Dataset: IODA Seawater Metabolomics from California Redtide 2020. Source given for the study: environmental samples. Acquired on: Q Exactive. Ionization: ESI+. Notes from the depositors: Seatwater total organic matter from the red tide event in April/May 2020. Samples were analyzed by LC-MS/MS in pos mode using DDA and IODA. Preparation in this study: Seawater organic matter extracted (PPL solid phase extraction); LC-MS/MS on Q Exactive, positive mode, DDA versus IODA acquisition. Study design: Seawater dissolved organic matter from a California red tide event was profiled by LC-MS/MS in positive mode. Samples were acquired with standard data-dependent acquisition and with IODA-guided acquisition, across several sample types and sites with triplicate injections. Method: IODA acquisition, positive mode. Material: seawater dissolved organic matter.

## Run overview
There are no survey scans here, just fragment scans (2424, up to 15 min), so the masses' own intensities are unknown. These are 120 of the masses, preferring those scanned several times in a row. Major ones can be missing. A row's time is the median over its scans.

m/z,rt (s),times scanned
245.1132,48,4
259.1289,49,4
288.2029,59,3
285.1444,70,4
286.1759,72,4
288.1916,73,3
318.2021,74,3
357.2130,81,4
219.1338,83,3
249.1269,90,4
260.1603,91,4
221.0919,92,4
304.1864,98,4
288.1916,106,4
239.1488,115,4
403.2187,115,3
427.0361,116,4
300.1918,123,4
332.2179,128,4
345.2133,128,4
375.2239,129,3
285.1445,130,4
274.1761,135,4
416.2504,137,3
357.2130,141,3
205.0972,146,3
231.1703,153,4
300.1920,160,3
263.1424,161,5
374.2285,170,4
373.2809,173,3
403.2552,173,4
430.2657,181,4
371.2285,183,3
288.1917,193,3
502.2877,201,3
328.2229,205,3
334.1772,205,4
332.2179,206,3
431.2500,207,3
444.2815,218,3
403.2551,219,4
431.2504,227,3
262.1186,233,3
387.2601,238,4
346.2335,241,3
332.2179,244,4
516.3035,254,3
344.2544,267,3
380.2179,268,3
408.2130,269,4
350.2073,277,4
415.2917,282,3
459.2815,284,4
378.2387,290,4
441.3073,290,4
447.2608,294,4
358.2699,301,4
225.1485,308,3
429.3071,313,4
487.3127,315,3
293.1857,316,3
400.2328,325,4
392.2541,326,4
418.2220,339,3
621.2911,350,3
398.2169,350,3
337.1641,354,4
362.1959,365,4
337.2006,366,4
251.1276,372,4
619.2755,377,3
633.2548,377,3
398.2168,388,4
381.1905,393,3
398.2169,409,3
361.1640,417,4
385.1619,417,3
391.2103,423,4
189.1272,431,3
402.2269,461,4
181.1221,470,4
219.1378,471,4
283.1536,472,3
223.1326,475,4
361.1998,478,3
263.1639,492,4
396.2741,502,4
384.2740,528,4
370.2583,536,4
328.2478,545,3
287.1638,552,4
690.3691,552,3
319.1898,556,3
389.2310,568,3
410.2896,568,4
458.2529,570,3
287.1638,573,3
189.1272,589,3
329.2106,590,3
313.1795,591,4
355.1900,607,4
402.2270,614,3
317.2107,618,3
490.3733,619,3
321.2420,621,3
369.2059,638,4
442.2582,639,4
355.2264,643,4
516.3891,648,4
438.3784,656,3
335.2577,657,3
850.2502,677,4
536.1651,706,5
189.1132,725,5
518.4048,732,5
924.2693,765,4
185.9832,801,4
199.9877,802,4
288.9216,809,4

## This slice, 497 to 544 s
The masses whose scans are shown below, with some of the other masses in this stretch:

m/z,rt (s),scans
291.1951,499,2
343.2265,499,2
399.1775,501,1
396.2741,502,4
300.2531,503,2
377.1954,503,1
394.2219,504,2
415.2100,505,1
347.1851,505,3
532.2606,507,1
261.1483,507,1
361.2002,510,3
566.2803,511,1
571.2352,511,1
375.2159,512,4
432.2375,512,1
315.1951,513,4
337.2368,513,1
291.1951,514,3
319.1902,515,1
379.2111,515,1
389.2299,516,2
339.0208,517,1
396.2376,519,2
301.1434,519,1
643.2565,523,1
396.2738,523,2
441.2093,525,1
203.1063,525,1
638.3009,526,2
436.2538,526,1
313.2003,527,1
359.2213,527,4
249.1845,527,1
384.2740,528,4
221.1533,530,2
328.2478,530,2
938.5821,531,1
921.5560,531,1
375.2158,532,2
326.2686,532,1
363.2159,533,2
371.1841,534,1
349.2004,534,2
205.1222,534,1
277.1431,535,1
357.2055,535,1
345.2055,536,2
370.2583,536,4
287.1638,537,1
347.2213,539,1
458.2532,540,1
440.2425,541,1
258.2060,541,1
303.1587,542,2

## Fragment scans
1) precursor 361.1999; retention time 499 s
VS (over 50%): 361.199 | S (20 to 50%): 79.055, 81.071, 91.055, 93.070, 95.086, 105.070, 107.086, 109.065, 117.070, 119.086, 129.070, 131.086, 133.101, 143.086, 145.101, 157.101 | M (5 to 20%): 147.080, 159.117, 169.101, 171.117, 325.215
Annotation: The ion is C21H29O5+.
Peak assignments:
79.055 C6H7+
81.071 C6H9+
91.055 C7H7+
93.070 C7H9+
95.086 C7H11+
105.070 C8H9+
107.086 C8H11+
109.065 C7H9O+
117.070 C9H9+
119.086 C9H11+
129.070 C10H9+
131.086 C10H11+
143.086 C11H11+
157.101 C12H13+
159.117 C12H15+
169.101 C13H13+
171.117 C13H15+
361.199 precursor

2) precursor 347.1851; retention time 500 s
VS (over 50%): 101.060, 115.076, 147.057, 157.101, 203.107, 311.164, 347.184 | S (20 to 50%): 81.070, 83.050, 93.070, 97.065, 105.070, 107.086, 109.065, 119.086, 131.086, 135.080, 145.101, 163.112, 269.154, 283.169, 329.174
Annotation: The ion is C20H27O5+.
Peak assignments:
81.070 C6H9+
83.050 C5H7O+
93.070 C7H9+
97.065 C6H9O+
101.060 C5H9O2+
105.070 C8H9+
107.086 C8H11+
109.065 C7H9O+
115.076 C6H11O2+
119.086 C9H11+
131.086 C10H11+
135.080 C9H11O+
157.101 C12H13+
163.112 C11H15O+
203.107 C13H15O2+
269.154 C18H21O2+ (loss of C2H6O3)
283.169 C19H23O2+ (loss of CH2O2 + H2O)
311.164 C20H23O3+ (loss of 2 H2O)
329.174 C20H25O4+ (loss of H2O)
347.184 precursor

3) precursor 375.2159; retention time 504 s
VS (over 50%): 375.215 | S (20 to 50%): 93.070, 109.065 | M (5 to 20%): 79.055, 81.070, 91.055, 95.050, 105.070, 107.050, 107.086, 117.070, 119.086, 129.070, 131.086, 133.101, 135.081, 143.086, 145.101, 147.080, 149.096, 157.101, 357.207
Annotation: The ion is C22H31O5+.
Peak assignments:
79.055 C6H7+
81.070 C6H9+
91.055 C7H7+
93.070 C7H9+
95.050 C6H7O+
105.070 C8H9+
107.050 C7H7O+
107.086 C8H11+
109.065 C7H9O+
117.070 C9H9+
119.086 C9H11+
129.070 C10H9+
131.086 C10H11+
135.081 C9H11O+
143.086 C11H11+
149.096 C10H13O+
157.101 C12H13+
357.207 C22H29O4+ (loss of H2O)
375.215 precursor

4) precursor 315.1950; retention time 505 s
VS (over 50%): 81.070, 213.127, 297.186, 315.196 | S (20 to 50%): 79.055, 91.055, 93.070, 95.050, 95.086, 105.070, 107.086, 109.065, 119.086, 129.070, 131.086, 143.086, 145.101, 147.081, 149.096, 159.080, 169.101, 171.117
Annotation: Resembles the [M+H]+ spectrum of 9-hydroxy-1,4a-dimethyl-7-propan-2-yl-2,3,4,9,10,10a-hexahydrophenanthrene-1-carboxylic acid (CC(C)c1ccc2c(c1)C(O)CC1C(C)(C(=O)O)CCCC21C, m/z 317.2111); the precursor differs by -H2. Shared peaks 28, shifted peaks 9. Ion C20H27O3+, neutral C20H26O3. Treat the relationship as a lead only.
Peak assignments:
79.055 C6H7+
81.070 C6H9+
91.055 C7H7+
93.070 C7H9+
95.050 C6H7O+
95.086 C7H11+
105.070 C8H9+
107.086 C8H11+
119.086 C9H11+
129.070 C10H9+
131.086 C10H11+
143.086 C11H11+
149.096 C10H13O+
159.080 C11H11O+
169.101 C13H13+
171.117 C13H15+
213.127 C15H17O+
315.196 precursor

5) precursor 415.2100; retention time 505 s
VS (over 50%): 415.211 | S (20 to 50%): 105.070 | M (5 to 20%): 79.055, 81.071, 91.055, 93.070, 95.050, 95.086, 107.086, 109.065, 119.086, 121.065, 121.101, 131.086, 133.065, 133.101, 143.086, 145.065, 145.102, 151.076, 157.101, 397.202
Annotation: Likely formula C24H30O6 ([M+H]+, ion C24H31O6+).
Peak assignments:
79.055 C6H7+
81.071 C6H9+
91.055 C7H7+
93.070 C7H9+
95.050 C6H7O+
95.086 C7H11+
105.070 C8H9+
107.086 C8H11+
109.065 C7H9O+
119.086 C9H11+
121.065 C8H9O+
121.101 C9H13+
131.086 C10H11+
133.065 C9H9O+
143.086 C11H11+
145.065 C10H9O+
151.076 C9H11O2+
157.101 C12H13+
397.202 C24H29O5+ (loss of H2O)
415.211 precursor
Ranked candidates for C24H30O6 [M+H]+:
Eplerenone, COC(=O)C1CC2=CC(=O)CCC2(C)C23OC2CC2(C)C(CCC24CCC(=O)O4)C13: 34%
something else: 66%

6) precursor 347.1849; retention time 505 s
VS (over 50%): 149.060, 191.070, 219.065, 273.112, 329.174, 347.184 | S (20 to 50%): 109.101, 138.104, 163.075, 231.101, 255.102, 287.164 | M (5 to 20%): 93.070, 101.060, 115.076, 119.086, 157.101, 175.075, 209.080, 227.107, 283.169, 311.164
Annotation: The ion is C20H27O5+.
Peak assignments:
93.070 C7H9+
101.060 C5H9O2+
109.101 C8H13+
115.076 C6H11O2+
119.086 C9H11+
149.060 C9H9O2+
157.101 C12H13+
163.075 C10H11O2+
175.075 C11H11O2+
191.070 C11H11O3+
209.080 C11H13O4+
219.065 C12H11O4+
227.107 C15H15O2+
231.101 C14H15O3+
273.112 C16H17O4+ (loss of C4H10O)
283.169 C19H23O2+ (loss of CH2O2 + H2O)
287.164 C18H23O3+ (loss of C2H4O2)
311.164 C20H23O3+ (loss of 2 H2O)
329.174 C20H25O4+ (loss of H2O)
347.184 precursor

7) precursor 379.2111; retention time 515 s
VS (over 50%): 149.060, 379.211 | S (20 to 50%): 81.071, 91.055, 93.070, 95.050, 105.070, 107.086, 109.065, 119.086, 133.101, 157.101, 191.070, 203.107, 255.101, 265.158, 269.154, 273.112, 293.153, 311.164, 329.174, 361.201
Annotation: The ion is C21H31O6+.
Peak assignments:
81.071 C6H9+
91.055 C7H7+
93.070 C7H9+
95.050 C6H7O+
105.070 C8H9+
107.086 C8H11+
109.065 C7H9O+
119.086 C9H11+
149.060 C9H9O2+
157.101 C12H13+
191.070 C11H11O3+
203.107 C13H15O2+
265.158 C19H21O+
269.154 C18H21O2+
293.153 C20H21O2+
311.164 C20H23O3+
329.174 C20H25O4+
361.201 C21H29O5+ (loss of H2O)
379.211 precursor

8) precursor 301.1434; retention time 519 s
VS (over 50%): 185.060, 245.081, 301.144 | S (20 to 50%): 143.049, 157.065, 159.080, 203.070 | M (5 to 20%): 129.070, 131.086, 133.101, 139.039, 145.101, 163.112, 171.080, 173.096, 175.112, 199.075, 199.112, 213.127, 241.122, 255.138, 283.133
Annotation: The ion is C18H21O4+.
Peak assignments:
129.070 C10H9+
131.086 C10H11+
139.039 C7H7O3+
143.049 C10H7O+
157.065 C11H9O+
159.080 C11H11O+
163.112 C11H15O+
171.080 C12H11O+
173.096 C12H13O+
175.112 C12H15O+
185.060 C12H9O2+
199.075 C13H11O2+
199.112 C14H15O+
203.070 C12H11O3+ (loss of C6H10O)
213.127 C15H17O+ (loss of C3H4O3)
241.122 C16H17O2+ (loss of C2H4O2)
245.081 C14H13O4+ (loss of C4H8)
255.138 C17H19O2+ (loss of CH2O2)
283.133 C18H19O3+ (loss of H2O)
301.144 precursor

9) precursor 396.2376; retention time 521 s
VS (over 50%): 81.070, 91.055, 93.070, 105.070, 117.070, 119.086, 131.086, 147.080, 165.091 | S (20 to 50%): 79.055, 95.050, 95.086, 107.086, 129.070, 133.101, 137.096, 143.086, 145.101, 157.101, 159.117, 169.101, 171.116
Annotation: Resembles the [M+NH4]+ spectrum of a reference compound (CC1CCC2(C)C(CC(O)C(O)C23CO3)C1(C)CCC1=CC(O)OC1=O, m/z 384.2381); the precursor differs by +C. 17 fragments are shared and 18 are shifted. Formula C21H30O6, [M+NH4]+. Treat the relationship as a lead only.
Peak assignments:
79.055 C6H7+
81.070 C6H9+
91.055 C7H7+
93.070 C7H9+
95.050 C6H7O+
95.086 C7H11+
105.070 C8H9+
107.086 C8H11+
117.070 C9H9+
119.086 C9H11+
129.070 C10H9+
131.086 C10H11+
143.086 C11H11+
157.101 C12H13+
159.117 C12H15+
169.101 C13H13+
171.116 C13H15+

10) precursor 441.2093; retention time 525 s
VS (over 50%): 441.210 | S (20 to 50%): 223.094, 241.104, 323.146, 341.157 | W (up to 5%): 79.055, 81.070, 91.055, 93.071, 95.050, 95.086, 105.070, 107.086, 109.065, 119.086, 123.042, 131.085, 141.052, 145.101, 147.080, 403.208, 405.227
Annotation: Likely formula C20H34O9 ([M+Na]+, ion C20H34NaO9+).
Peak assignments:
79.055 C6H7+
81.070 C6H9+
91.055 C7H7+
93.071 C7H9+
95.050 C6H7O+
95.086 C7H11+
105.070 C8H9+
107.086 C8H11+
109.065 C7H9O+
119.086 C9H11+
123.042 C5H8NaO2+
131.085 C10H11+
141.052 C5H10NaO3+
223.094 C10H16NaO4+
241.104 C10H18NaO5+
323.146 C15H24NaO6+
341.157 C15H26NaO7+
441.210 precursor

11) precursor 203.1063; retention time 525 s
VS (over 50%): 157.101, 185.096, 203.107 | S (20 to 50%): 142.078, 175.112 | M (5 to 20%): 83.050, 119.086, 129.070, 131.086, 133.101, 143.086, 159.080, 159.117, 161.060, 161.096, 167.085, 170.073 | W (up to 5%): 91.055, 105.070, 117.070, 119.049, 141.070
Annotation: The ion is C13H15O2+.
Peak assignments:
83.050 C5H7O+
91.055 C7H7+
105.070 C8H9+ (loss of C5H6O2)
117.070 C9H9+ (loss of C4H6O2)
119.049 C8H7O+ (loss of C5H8O)
119.086 C9H11+ (loss of C4H4O2)
129.070 C10H9+ (loss of C3H6O2)
131.086 C10H11+ (loss of C3H4O2)
142.078 C11H10+•
143.086 C11H11+ (loss of C2H4O2)
157.101 C12H13+ (loss of CH2O2)
159.080 C11H11O+ (loss of C2H4O)
159.117 C12H15+ (loss of CO2)
161.060 C10H9O2+ (loss of C3H6)
161.096 C11H13O+ (loss of C2H2O)
167.085 C13H11+ (loss of 2 H2O)
170.073 C12H10O+•
175.112 C12H15O+ (loss of CO)
185.096 C13H13O+ (loss of H2O)
203.107 precursor

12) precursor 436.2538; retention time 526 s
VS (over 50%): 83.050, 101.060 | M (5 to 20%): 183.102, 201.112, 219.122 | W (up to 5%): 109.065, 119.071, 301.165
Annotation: Appears at about the same time as scan 10, and the two masses fit one molecule, C20H34O9, as [M+Na]+ there and [M+NH4]+ here. That would make the ion C20H38NO9+.
Peak assignments:
83.050 C5H7O+
101.060 C5H9O2+
119.071 C5H11O3+
183.102 C10H15O3+
201.112 C10H17O4+
219.122 C10H19O5+

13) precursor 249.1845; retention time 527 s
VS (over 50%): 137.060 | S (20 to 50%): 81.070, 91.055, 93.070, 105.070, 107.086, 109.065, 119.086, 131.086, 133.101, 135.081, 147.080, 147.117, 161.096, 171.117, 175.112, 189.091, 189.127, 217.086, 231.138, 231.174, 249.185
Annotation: Likely formula C16H24O2 ([M+H]+, ion C16H25O2+).
Peak assignments:
81.070 C6H9+
91.055 C7H7+
93.070 C7H9+
105.070 C8H9+
107.086 C8H11+
109.065 C7H9O+
119.086 C9H11+
131.086 C10H11+
135.081 C9H11O+
137.060 C8H9O2+
147.117 C11H15+
161.096 C11H13O+ (loss of C5H12O)
171.117 C13H15+
175.112 C12H15O+ (loss of C4H10O)
189.127 C13H17O+ (loss of C3H8O)
231.174 C16H23O+ (loss of H2O)
249.185 precursor

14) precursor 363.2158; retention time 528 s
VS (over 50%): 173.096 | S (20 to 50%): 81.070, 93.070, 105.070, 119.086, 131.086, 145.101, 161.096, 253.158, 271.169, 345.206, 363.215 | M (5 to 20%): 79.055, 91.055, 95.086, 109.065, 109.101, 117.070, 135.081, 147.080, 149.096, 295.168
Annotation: The ion is C21H31O5+.
Peak assignments:
79.055 C6H7+
81.070 C6H9+
91.055 C7H7+
93.070 C7H9+
95.086 C7H11+
105.070 C8H9+
109.065 C7H9O+
109.101 C8H13+
117.070 C9H9+
119.086 C9H11+
131.086 C10H11+
135.081 C9H11O+
149.096 C10H13O+
161.096 C11H13O+
173.096 C12H13O+
253.158 C18H21O+
271.169 C18H23O2+ (loss of C3H8O3)
295.168 C20H23O2+
345.206 C21H29O4+ (loss of H2O)
363.215 precursor

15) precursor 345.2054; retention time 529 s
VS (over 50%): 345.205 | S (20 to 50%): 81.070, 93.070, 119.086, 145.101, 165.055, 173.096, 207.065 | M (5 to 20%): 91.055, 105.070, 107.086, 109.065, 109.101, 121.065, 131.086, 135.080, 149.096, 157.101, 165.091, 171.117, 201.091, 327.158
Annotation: The ion is C21H29O4+.
Peak assignments:
81.070 C6H9+
91.055 C7H7+
93.070 C7H9+
105.070 C8H9+
107.086 C8H11+
109.065 C7H9O+
109.101 C8H13+
119.086 C9H11+
121.065 C8H9O+
131.086 C10H11+
135.080 C9H11O+
149.096 C10H13O+
157.101 C12H13+
165.055 C9H9O3+
165.091 C10H13O2+
171.117 C13H15+
173.096 C12H13O+
201.091 C13H13O2+
207.065 C11H11O4+
345.205 precursor

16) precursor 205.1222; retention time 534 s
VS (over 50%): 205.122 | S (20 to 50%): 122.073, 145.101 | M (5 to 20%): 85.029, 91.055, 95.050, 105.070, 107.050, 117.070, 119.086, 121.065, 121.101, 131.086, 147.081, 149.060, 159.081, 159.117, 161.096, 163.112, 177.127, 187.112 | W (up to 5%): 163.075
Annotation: The ion is C13H17O2+.
Peak assignments:
85.029 C4H5O2+
91.055 C7H7+
95.050 C6H7O+
105.070 C8H9+
107.050 C7H7O+ (loss of C6H10O)
117.070 C9H9+ (loss of C4H8O2)
119.086 C9H11+ (loss of C4H6O2)
121.065 C8H9O+ (loss of C5H8O)
121.101 C9H13+ (loss of C4H4O2)
122.073 C8H10O+•
131.086 C10H11+ (loss of C3H6O2)
149.060 C9H9O2+ (loss of C4H8)
159.081 C11H11O+ (loss of C2H6O)
159.117 C12H15+ (loss of CH2O2)
161.096 C11H13O+ (loss of C2H4O)
163.075 C10H11O2+ (loss of C3H6)
163.112 C11H15O+ (loss of C2H2O)
177.127 C12H17O+ (loss of CO)
187.112 C13H15O+ (loss of H2O)
205.122 precursor

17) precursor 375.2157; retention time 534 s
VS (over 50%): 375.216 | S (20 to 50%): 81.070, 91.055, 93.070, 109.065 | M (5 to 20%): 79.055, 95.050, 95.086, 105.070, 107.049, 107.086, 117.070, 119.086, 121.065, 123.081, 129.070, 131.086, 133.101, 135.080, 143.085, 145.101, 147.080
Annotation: The ion is C22H31O5+.
Peak assignments:
79.055 C6H7+
81.070 C6H9+
91.055 C7H7+
93.070 C7H9+
95.050 C6H7O+
95.086 C7H11+
105.070 C8H9+
107.049 C7H7O+
107.086 C8H11+
109.065 C7H9O+
117.070 C9H9+
119.086 C9H11+
121.065 C8H9O+
123.081 C8H11O+
129.070 C10H9+
131.086 C10H11+
135.080 C9H11O+
143.085 C11H11+
375.216 precursor

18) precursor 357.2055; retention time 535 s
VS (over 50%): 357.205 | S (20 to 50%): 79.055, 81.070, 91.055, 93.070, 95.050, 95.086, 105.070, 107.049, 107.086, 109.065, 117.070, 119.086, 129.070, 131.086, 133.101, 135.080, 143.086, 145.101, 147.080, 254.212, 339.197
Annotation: The ion is C22H29O4+.
Peak assignments:
79.055 C6H7+
81.070 C6H9+
91.055 C7H7+
93.070 C7H9+
95.050 C6H7O+
95.086 C7H11+
105.070 C8H9+
107.049 C7H7O+
107.086 C8H11+
109.065 C7H9O+
117.070 C9H9+
119.086 C9H11+
129.070 C10H9+
131.086 C10H11+
135.080 C9H11O+
143.086 C11H11+
339.197 C22H27O3+ (loss of H2O)
357.205 precursor

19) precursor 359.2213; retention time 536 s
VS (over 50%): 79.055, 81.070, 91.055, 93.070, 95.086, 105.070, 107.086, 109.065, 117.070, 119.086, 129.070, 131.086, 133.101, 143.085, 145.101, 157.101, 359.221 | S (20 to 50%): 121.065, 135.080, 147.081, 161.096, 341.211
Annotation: Likely formula C22H30O4 ([M+H]+, ion C22H31O4+).
Peak assignments:
79.055 C6H7+
81.070 C6H9+
91.055 C7H7+
93.070 C7H9+
95.086 C7H11+
105.070 C8H9+
107.086 C8H11+
109.065 C7H9O+
117.070 C9H9+
119.086 C9H11+
121.065 C8H9O+
129.070 C10H9+
131.086 C10H11+
135.080 C9H11O+
143.085 C11H11+
157.101 C12H13+
161.096 C11H13O+
341.211 C22H29O3+ (loss of H2O)
359.221 precursor
Ranked candidates for C22H30O4 [M+H]+:
Canrenoic acid, CC12CCC(=O)C=C1C=CC1C2CCC2(C)C1CCC2(O)CCC(=O)O: 24%
13-epi-13-J4-NeuroP, CCC1C(=O)C=CC1C=CC(O)CC=CCC=CCC=CCCC(=O)O: 4%
something else: 72%

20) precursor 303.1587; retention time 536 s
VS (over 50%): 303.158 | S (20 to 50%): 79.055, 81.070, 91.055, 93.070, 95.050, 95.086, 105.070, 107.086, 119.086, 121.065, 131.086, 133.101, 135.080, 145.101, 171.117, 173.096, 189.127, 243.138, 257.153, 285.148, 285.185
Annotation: The ion is C18H23O4+.
Peak assignments:
79.055 C6H7+
81.070 C6H9+
91.055 C7H7+
93.070 C7H9+
95.050 C6H7O+
95.086 C7H11+
105.070 C8H9+
107.086 C8H11+
119.086 C9H11+
121.065 C8H9O+
131.086 C10H11+
135.080 C9H11O+
171.117 C13H15+
173.096 C12H13O+
189.127 C13H17O+
243.138 C16H19O2+ (loss of C2H4O2)
285.148 C18H21O3+ (loss of H2O)
303.158 precursor

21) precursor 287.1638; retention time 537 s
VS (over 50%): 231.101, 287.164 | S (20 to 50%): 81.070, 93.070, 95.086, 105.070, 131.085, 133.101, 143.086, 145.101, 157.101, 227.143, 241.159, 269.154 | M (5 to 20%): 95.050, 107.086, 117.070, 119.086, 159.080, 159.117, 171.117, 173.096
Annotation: The ion is C18H23O3+.
Peak assignments:
81.070 C6H9+
93.070 C7H9+
95.050 C6H7O+
95.086 C7H11+
105.070 C8H9+
107.086 C8H11+
117.070 C9H9+
119.086 C9H11+
131.085 C10H11+
143.086 C11H11+
157.101 C12H13+
159.080 C11H11O+
159.117 C12H15+
171.117 C13H15+
173.096 C12H13O+
227.143 C16H19O+ (loss of C2H4O2)
231.101 C14H15O3+ (loss of C4H8)
241.159 C17H21O+ (loss of CH2O2)
269.154 C18H21O2+ (loss of H2O)
287.164 precursor

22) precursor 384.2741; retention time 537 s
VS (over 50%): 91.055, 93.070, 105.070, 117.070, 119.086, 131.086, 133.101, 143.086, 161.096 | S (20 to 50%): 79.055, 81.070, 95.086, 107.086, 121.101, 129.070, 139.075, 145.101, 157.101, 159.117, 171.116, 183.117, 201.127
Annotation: The ion is C21H38NO5+.
Peak assignments:
79.055 C6H7+
81.070 C6H9+
91.055 C7H7+
93.070 C7H9+
95.086 C7H11+
105.070 C8H9+
107.086 C8H11+
117.070 C9H9+
119.086 C9H11+
121.101 C9H13+
129.070 C10H9+
131.086 C10H11+
139.075 C8H11O2+
143.086 C11H11+
157.101 C12H13+
159.117 C12H15+
161.096 C11H13O+
171.116 C13H15+
183.117 C14H15+
201.127 C14H17O+

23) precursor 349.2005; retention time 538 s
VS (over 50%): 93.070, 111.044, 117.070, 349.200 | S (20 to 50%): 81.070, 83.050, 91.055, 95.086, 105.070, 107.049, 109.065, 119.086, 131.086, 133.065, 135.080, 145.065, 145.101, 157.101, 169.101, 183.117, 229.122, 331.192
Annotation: The ion is C20H29O5+.
Peak assignments:
81.070 C6H9+
83.050 C5H7O+
91.055 C7H7+
93.070 C7H9+
95.086 C7H11+
105.070 C8H9+
107.049 C7H7O+
109.065 C7H9O+
111.044 C6H7O2+
117.070 C9H9+
119.086 C9H11+
131.086 C10H11+
133.065 C9H9O+
135.080 C9H11O+
145.065 C10H9O+
157.101 C12H13+
169.101 C13H13+
183.117 C14H15+
229.122 C15H17O2+
349.200 precursor

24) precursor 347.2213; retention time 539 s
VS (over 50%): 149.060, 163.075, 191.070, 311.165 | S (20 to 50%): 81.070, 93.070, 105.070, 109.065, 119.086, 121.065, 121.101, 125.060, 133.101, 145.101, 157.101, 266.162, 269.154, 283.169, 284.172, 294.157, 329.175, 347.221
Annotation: Likely formula C21H30O4 ([M+H]+, ion C21H31O4+).
Peak assignments:
81.070 C6H9+
93.070 C7H9+
105.070 C8H9+
109.065 C7H9O+
119.086 C9H11+
121.065 C8H9O+
121.101 C9H13+
125.060 C7H9O2+
149.060 C9H9O2+
157.101 C12H13+
163.075 C10H11O2+
191.070 C11H11O3+
269.154 C18H21O2+
283.169 C19H23O2+
347.221 precursor
Ranked candidates for C21H30O4 [M+H]+:
Corticosterone, CC12CCC(=O)C=C1CCC1C2C(O)CC2(C)C(C(=O)CO)CCC12: 16%
COC(=O)C=C(C)C=CC=C(C)C=C=C1C(C)(C)CC(O)CC1(C)O: 8%
2beta,21-Dihydroxypregn-4-ene-3,20-dione, CC12CC(O)C(=O)C=C1CCC1C2CCC2(C)C(C(=O)CO)CCC12: 3%
CC1=CC2(C)OCC(C)=C2CCC(C(=O)O)=CCCC2(C)OC2CC1: 3%
something else: 70%

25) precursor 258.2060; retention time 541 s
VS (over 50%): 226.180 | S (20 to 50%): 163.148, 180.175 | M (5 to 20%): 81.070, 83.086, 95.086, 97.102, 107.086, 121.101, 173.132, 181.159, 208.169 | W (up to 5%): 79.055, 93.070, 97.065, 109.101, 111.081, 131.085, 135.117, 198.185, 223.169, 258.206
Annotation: The ion is C14H28NO3+. Class: Fatty Acyls.
Peak assignments:
81.070 C6H9+
83.086 C6H11+
93.070 C7H9+
95.086 C7H11+
97.102 C7H13+
107.086 C8H11+
121.101 C9H13+
163.148 C12H19+
173.132 C13H17+
180.175 C12H22N+ (loss of C2H6O3)
181.159 C12H21O+ (loss of C2H7NO2)
198.185 C12H24NO+ (loss of C2H4O2)
208.169 C13H22NO+
226.180 C13H24NO2+ (loss of CH4O)
258.206 precursor

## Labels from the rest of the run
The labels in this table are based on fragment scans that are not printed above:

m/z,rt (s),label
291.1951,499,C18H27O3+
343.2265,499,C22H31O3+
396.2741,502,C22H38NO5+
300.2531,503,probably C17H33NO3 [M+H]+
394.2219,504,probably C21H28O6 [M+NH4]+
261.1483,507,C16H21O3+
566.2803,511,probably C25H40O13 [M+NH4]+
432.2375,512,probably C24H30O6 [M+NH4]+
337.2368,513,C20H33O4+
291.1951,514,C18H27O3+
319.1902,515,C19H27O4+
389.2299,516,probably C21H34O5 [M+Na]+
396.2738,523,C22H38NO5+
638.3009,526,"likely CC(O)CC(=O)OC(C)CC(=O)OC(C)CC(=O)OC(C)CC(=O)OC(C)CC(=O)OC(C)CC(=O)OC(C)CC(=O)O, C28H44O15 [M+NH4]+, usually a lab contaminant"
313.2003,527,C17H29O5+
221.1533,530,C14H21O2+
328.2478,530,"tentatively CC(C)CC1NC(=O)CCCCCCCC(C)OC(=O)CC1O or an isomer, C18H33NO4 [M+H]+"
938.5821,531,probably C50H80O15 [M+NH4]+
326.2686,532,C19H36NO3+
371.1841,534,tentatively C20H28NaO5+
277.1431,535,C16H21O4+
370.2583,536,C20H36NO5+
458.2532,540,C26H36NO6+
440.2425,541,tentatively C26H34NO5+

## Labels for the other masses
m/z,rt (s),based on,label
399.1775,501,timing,probably [M+Na]+ of the molecule that gives 394.2219 (C21H28O6)
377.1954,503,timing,probably [M+H]+ of the molecule that gives 394.2219 (C21H28O6)
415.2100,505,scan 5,probably C24H30O6 [M+H]+
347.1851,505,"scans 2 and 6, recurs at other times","C20H27O5+ (perhaps background, or a peak's tail)"
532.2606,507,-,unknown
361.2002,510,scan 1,C21H29O5+
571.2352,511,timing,probably [M+Na]+ of the molecule that gives 566.2803 (C25H40O13)
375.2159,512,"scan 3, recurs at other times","C22H31O5+ (perhaps background, or a peak's tail)"
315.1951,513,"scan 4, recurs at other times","probably C20H26O3 [M+H]+ (perhaps background, or a peak's tail)"
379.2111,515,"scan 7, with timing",probably [M+H]+ of the molecule that gives 396.2376 (C21H30O6)
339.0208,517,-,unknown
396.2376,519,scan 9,probably C21H30O6 [M+NH4]+
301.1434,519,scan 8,C18H21O4+
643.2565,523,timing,"probably [M+Na]+ of the molecule that gives 638.3009 (C28H44O15), usually a lab contaminant"
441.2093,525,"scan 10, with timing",probably [M+Na]+ of the molecule that gives 436.2538 (C20H34O9)
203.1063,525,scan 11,C13H15O2+
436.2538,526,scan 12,probably C20H34O9 [M+NH4]+
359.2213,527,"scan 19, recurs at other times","probably C22H30O4 [M+H]+ (perhaps background, or a peak's tail)"
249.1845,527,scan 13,probably C16H24O2 [M+H]+
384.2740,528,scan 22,C21H38NO5+
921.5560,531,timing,probably [M+H]+ of the molecule that gives 938.5821 (C50H80O15)
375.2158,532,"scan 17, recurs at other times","C22H31O5+ (perhaps background, or a peak's tail)"
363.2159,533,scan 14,C21H31O5+
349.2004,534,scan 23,C20H29O5+
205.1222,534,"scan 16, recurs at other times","C13H17O2+ (perhaps background, or a peak's tail)"
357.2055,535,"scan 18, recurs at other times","C22H29O4+ (perhaps background, or a peak's tail)"
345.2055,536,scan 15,C21H29O4+
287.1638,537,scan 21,C18H23O3+
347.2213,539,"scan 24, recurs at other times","probably C21H30O4 [M+H]+ (perhaps background, or a peak's tail)"
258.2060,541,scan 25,C14H28NO3+
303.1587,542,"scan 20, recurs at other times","C18H23O4+ (perhaps background, or a peak's tail)"

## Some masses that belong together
- At 504 s, 3 masses probably come from one molecule, C21H28O6: 394.2219 [M+NH4]+, 377.1954 [M+H]+ and 399.1775 [M+Na]+.
- At 511 s, 2 masses probably come from one molecule, C25H40O13: 566.2803 [M+NH4]+ and 571.2352 [M+Na]+.
- At 519 s, 2 masses probably come from one molecule, C21H30O6: 396.2376 [M+NH4]+ and 379.2111 [M+H]+.
- At 526 s, 2 masses probably come from one molecule, likely CC(O)CC(=O)OC(C)CC(=O)OC(C)CC(=O)OC(C)CC(=O)OC(C)CC(=O)OC(C)CC(=O)OC(C)CC(=O)O (C28H44O15), usually a lab contaminant: 638.3009 [M+NH4]+ and 643.2565 [M+Na]+.
- At 526 s, 2 masses probably come from one molecule, C20H34O9: 436.2538 [M+NH4]+ and 441.2093 [M+Na]+.
- At 531 s, 2 masses probably come from one molecule, C50H80O15: 938.5821 [M+NH4]+ and 921.5560 [M+H]+.